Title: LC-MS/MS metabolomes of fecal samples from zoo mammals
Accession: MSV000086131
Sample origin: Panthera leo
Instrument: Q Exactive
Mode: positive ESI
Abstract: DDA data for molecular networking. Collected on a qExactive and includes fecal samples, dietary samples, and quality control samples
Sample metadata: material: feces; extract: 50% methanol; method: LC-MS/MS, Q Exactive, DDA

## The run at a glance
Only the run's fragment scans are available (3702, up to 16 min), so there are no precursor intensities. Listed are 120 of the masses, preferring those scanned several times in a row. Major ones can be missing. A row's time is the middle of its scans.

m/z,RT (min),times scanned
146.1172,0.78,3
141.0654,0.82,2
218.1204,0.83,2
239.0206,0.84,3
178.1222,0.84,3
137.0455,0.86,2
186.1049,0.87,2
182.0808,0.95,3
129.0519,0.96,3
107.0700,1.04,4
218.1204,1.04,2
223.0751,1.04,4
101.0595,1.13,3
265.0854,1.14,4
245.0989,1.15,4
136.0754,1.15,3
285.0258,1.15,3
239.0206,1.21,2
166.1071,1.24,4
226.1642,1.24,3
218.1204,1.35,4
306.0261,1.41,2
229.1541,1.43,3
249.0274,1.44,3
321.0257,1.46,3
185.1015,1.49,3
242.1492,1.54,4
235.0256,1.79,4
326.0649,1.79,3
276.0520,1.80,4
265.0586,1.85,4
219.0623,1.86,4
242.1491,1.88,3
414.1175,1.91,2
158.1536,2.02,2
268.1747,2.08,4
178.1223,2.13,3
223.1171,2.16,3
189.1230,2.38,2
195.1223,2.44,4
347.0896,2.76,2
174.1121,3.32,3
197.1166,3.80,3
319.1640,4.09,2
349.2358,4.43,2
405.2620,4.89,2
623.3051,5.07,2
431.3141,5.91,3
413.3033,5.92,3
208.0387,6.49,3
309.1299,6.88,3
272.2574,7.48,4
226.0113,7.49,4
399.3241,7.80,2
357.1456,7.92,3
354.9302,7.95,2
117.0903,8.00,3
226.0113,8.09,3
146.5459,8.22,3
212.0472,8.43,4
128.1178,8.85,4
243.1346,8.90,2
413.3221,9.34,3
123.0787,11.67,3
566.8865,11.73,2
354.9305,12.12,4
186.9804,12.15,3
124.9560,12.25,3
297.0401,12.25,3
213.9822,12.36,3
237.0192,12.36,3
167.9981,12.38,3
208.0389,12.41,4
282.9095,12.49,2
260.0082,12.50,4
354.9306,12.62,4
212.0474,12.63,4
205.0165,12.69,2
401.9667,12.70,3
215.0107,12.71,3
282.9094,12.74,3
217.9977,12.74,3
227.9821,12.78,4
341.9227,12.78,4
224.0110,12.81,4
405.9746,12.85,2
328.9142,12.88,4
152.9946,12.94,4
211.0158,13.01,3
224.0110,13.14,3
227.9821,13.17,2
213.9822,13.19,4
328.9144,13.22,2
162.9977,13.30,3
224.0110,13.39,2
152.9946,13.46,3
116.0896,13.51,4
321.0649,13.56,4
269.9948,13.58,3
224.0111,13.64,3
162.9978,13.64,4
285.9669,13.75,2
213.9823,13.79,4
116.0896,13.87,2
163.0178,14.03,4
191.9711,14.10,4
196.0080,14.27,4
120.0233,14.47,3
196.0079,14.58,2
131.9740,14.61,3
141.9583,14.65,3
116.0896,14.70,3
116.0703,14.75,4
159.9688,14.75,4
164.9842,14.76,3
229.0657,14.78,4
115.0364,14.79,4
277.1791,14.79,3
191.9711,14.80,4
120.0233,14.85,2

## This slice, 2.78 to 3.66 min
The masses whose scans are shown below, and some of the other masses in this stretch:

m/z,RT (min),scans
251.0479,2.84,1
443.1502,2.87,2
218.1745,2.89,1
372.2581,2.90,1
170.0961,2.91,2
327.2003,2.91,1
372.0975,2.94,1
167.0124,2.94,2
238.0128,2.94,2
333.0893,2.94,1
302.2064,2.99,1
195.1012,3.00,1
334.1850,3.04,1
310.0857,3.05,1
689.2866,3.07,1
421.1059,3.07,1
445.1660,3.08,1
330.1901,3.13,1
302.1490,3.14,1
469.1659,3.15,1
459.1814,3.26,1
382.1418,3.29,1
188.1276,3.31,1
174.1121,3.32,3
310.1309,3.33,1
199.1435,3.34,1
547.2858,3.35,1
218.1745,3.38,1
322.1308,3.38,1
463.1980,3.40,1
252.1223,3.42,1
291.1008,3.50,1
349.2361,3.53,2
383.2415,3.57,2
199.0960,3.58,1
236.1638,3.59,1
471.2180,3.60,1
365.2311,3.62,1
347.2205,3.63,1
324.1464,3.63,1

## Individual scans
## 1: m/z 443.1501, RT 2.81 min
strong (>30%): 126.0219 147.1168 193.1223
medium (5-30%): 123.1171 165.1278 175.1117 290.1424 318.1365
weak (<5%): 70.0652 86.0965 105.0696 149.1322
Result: Fragments with one fitting formula: 165.1278 C11H17O+, 147.1168 C11H15+, 123.1171 C9H15+. Ranked ion formulas (unconfirmed): C16H31N2O8S2+ 0.12.

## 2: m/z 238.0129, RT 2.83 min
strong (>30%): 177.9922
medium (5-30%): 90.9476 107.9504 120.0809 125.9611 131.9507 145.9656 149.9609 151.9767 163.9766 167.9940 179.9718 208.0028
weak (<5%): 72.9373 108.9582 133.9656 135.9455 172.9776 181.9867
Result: Likely inorganic or metal-containing ion. Confidence 0.80.

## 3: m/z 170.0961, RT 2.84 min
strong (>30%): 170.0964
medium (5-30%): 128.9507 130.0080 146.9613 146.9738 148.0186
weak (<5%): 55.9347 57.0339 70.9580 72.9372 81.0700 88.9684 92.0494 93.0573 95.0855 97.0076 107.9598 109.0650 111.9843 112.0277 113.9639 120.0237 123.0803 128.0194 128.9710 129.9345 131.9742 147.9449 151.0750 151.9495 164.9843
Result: Best ion formula, uncertain: C12H12N+.

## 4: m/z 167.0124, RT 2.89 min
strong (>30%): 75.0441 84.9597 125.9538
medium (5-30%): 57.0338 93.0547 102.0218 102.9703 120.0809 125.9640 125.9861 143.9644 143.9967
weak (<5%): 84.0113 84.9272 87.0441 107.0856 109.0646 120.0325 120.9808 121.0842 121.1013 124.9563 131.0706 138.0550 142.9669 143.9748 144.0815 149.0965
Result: Likely inorganic or metal-containing ion. This scan alone may not settle the call. Confidence 0.78.

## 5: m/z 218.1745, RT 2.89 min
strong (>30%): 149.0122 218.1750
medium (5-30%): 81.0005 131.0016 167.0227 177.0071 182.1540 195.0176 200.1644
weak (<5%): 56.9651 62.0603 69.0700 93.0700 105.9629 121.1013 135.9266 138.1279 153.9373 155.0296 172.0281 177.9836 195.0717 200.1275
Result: Ion formula C11H24NO3+; adduct and structure open.

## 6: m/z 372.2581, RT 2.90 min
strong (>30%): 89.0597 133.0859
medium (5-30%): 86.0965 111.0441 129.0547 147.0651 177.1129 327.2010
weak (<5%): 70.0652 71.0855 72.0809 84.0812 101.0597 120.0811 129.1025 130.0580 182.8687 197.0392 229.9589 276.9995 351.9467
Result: Likely formula C16H34O8 ([M+NH4]+, ion C16H38NO8+). This scan alone may not settle the call. Confidence 0.92.
Peak formulas, by exact mass: 327.2010 C14H31O8+; 177.1129 C8H17O4+; 147.0651 C6H11O4+; 133.0859 C6H13O3+; 129.0547 C6H9O3+; 111.0441 C6H7O2+; 101.0597 C5H9O2+; 89.0597 C4H9O2+
Chance of each structure for C16H34O8 [M+NH4]+: CCOCCOCCOCCOCCOCCOCCOCCO, p=0.29; not listed, p=0.71

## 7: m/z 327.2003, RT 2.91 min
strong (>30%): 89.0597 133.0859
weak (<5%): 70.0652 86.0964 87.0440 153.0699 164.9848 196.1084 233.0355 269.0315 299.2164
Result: Likely heptaethylene glycol, OCCOCCOCCOCCOCCOCCOCCO (C14H30O8, [M+H]+). Confidence 0.84.
Peak formulas, by exact mass: 133.0859 C6H13O3+; 89.0597 C4H9O2+
Chance of each structure for C14H30O8 [M+H]+: heptaethylene glycol, OCCOCCOCCOCCOCCOCCOCCO, p=0.84; not listed, p=0.16

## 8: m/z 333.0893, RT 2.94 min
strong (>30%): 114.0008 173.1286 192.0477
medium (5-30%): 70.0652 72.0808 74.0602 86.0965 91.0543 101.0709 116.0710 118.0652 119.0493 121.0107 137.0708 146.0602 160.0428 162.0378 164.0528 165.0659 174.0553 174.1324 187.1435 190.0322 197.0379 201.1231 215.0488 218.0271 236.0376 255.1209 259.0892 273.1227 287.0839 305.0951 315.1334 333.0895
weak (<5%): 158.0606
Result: Best ion formula, uncertain: C16H17N2O4S+. Confidence 0.50.
Peak formulas, by exact mass: 333.0895 C16H17N2O4S+ precursor; 305.0951 C15H17N2O3S+; 287.0839 C15H15N2O2S+; 273.1227 C15H17N2O3+; 259.0892 C14H15N2OS+; 236.0376 C11H10NO3S+; 218.0271 C11H8NO2S+; 215.0488 C8H11N2O3S+; 197.0379 C8H9N2O2S+; 192.0477 C10H10NOS+; 190.0322 C10H8NOS+; 174.0553 C10H8NO2+; 165.0659 C8H9N2O2+; 164.0528 C9H10NS+; 162.0378 C9H8NS+; 160.0428 C6H10NO2S+; 158.0606 C10H8NO+; 146.0602 C9H8NO+; 137.0708 C7H9N2O+; 121.0107 C7H5S+; 119.0493 C8H7O+; 118.0652 C8H8N+; 116.0710 C5H10NO2+; 114.0008 C4H4NOS+; 101.0709 C4H9N2O+; 91.0543 C7H7+; 74.0602 C3H8NO+; 72.0808 C4H10N+; 70.0652 C4H8N+
Chance of each structure for C16H18N2O5S [M+H-H2O]+: CC1(C)SC2C(NC(=O)C(O)c3ccccc3)C(=O)N2C1C(=O)O, p=0.10; not listed, p=0.90

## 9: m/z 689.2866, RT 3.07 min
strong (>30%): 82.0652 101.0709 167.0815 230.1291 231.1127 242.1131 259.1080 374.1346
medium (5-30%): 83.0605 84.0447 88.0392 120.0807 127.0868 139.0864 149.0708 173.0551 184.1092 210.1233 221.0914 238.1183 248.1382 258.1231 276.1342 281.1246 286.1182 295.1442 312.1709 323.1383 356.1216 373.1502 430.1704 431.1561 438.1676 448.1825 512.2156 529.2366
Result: Fragments with one fitting formula: 173.0551 C6H9N2O4+, 167.0815 C8H11N2O2+, 139.0864 C7H11N2O+, 127.0868 C6H11N2O+, 120.0807 C8H10N+, 101.0709 C4H9N2O+, 88.0392 C3H6NO2+, 84.0447 C4H6NO+, 83.0605 C4H7N2+, 82.0652 C5H8N+. Ranked ion formulas (unconfirmed): C30H41N8O11+ 0.12.

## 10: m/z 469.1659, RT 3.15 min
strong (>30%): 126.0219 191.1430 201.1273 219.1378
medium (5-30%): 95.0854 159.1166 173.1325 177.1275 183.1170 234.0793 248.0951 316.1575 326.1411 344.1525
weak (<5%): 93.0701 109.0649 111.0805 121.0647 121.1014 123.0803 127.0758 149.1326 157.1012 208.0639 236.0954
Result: Fragments with one fitting formula: 173.1325 C13H17+, 159.1166 C12H15+, 95.0854 C7H11+. Ranked ion formulas (unconfirmed): C18H33N2O8S2+ 0.15.

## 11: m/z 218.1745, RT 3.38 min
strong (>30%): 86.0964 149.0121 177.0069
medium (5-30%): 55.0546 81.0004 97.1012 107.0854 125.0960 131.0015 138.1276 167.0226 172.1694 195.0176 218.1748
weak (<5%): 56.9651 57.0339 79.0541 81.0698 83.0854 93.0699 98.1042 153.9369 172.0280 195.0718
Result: Likely formula C11H23NO3 ([M+H]+, ion C11H24NO3+). Some main peaks are unassigned, so the spectrum may be mixed.

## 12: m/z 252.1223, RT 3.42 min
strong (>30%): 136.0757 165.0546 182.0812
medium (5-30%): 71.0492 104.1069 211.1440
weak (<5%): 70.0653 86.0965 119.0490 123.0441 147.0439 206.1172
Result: [M+H]+, C13H17NO4, CCCC(=O)NC(Cc1ccc(O)cc1)C(=O)O, Tyr-C4:0 [level 2].
Peak formulas, by exact mass: 206.1172 C12H16NO2+; 182.0812 C9H12NO3+; 165.0546 C9H9O3+; 147.0439 C9H7O2+; 136.0757 C8H10NO+ tyrosine immonium; 123.0441 C7H7O2+; 119.0490 C8H7O+; 71.0492 C4H7O+

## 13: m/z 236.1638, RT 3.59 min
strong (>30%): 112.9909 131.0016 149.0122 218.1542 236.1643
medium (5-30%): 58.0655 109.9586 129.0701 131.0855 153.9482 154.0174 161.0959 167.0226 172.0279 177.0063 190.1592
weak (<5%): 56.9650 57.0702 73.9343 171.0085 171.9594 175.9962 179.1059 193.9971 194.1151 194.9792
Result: Ion formula C14H22NO2+; adduct and structure open. Some main peaks are unassigned, so the spectrum may be mixed.

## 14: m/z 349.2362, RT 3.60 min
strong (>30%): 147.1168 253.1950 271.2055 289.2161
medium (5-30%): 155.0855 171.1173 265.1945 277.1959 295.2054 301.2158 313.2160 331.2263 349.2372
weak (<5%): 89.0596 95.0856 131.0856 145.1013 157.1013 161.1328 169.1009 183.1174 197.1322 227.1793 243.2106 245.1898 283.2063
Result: Ion formula C21H33O4+; adduct and structure open. Confidence 1.00.
Peak formulas, by exact mass: 349.2372 C21H33O4+ precursor; 331.2263 C21H31O3+; 313.2160 C21H29O2+; 301.2158 C20H29O2+; 295.2054 C21H27O+; 289.2161 C19H29O2+; 283.2063 C20H27O+; 277.1959 C21H25+; 271.2055 C19H27O+; 265.1945 C20H25+; 253.1950 C19H25+; 243.2106 C18H27+; 171.1173 C13H15+; 155.0855 C12H11+; 147.1168 C11H15+; 145.1013 C11H13+; 95.0856 C7H11+

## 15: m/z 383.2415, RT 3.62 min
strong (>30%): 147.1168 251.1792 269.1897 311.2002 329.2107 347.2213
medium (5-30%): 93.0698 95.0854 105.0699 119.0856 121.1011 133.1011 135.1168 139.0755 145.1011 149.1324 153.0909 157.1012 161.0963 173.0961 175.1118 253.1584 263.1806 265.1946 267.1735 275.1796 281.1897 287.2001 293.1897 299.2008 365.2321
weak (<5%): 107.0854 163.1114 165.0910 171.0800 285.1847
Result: Ion formula C21H35O6+; adduct and structure open. Confidence 0.98.
Peak formulas, by exact mass: 365.2321 C21H33O5+; 347.2213 C21H31O4+; 329.2107 C21H29O3+; 311.2002 C21H27O2+; 299.2008 C20H27O2+; 293.1897 C21H25O+; 287.2001 C19H27O2+; 285.1847 C19H25O2+; 281.1897 C20H25O+; 269.1897 C19H25O+; 267.1735 C19H23O+; 265.1946 C20H25+; 253.1584 C18H21O+; 251.1792 C19H23+; 175.1118 C12H15O+; 173.0961 C12H13O+; 171.0800 C12H11O+; 165.0910 C10H13O2+; 163.1114 C11H15O+; 161.0963 C11H13O+; 157.1012 C12H13+; 153.0909 C9H13O2+; 149.1324 C11H17+; 147.1168 C11H15+; 145.1011 C11H13+; 139.0755 C8H11O2+; 135.1168 C10H15+; 133.1011 C10H13+; 121.1011 C9H13+; 119.0856 C9H11+; 107.0854 C8H11+; 105.0699 C8H9+; 95.0854 C7H11+; 93.0698 C7H9+

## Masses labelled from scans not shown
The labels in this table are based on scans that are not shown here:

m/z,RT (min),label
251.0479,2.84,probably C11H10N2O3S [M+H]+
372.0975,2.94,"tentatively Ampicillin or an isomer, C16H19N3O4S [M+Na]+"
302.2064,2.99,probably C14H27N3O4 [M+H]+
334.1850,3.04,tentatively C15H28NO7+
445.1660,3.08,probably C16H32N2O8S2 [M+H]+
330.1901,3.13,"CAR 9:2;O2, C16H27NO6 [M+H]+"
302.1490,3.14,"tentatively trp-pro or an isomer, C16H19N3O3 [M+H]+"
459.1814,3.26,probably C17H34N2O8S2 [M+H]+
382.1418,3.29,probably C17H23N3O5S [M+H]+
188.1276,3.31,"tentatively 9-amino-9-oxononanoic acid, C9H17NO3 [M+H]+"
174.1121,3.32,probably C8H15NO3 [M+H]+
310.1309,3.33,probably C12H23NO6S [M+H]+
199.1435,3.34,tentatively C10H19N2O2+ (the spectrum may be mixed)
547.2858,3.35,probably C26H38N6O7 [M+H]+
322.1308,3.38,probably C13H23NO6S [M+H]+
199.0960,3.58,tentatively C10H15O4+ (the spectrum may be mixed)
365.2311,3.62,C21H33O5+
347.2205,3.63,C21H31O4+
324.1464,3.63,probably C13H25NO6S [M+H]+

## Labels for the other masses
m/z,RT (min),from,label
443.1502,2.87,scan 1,unknown
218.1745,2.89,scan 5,probably C11H24NO3+
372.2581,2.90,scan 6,probably C16H34O8 [M+NH4]+
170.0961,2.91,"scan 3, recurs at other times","tentatively C12H12N+ (perhaps background, or a peak's tail)"
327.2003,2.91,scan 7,"likely heptaethylene glycol, C14H30O8 [M+H]+, usually a lab contaminant"
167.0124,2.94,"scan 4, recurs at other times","probably an inorganic or metal-containing ion (perhaps background, or a peak's tail)"
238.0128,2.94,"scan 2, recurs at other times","probably an inorganic or metal-containing ion (perhaps background, or a peak's tail)"
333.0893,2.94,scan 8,tentatively C16H17N2O4S+
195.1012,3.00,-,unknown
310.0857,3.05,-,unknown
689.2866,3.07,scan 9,unknown
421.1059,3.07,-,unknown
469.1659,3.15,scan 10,unknown
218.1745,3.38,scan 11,probably C11H23NO3 [M+H]+ (the spectrum may be mixed)
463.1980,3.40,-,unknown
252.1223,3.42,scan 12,"putatively Tyr-C4:0, C13H17NO4 [M+H]+"
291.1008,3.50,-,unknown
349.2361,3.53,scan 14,C21H33O4+
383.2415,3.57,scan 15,C21H35O6+
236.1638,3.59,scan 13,probably C14H22NO2+ (the spectrum may be mixed)
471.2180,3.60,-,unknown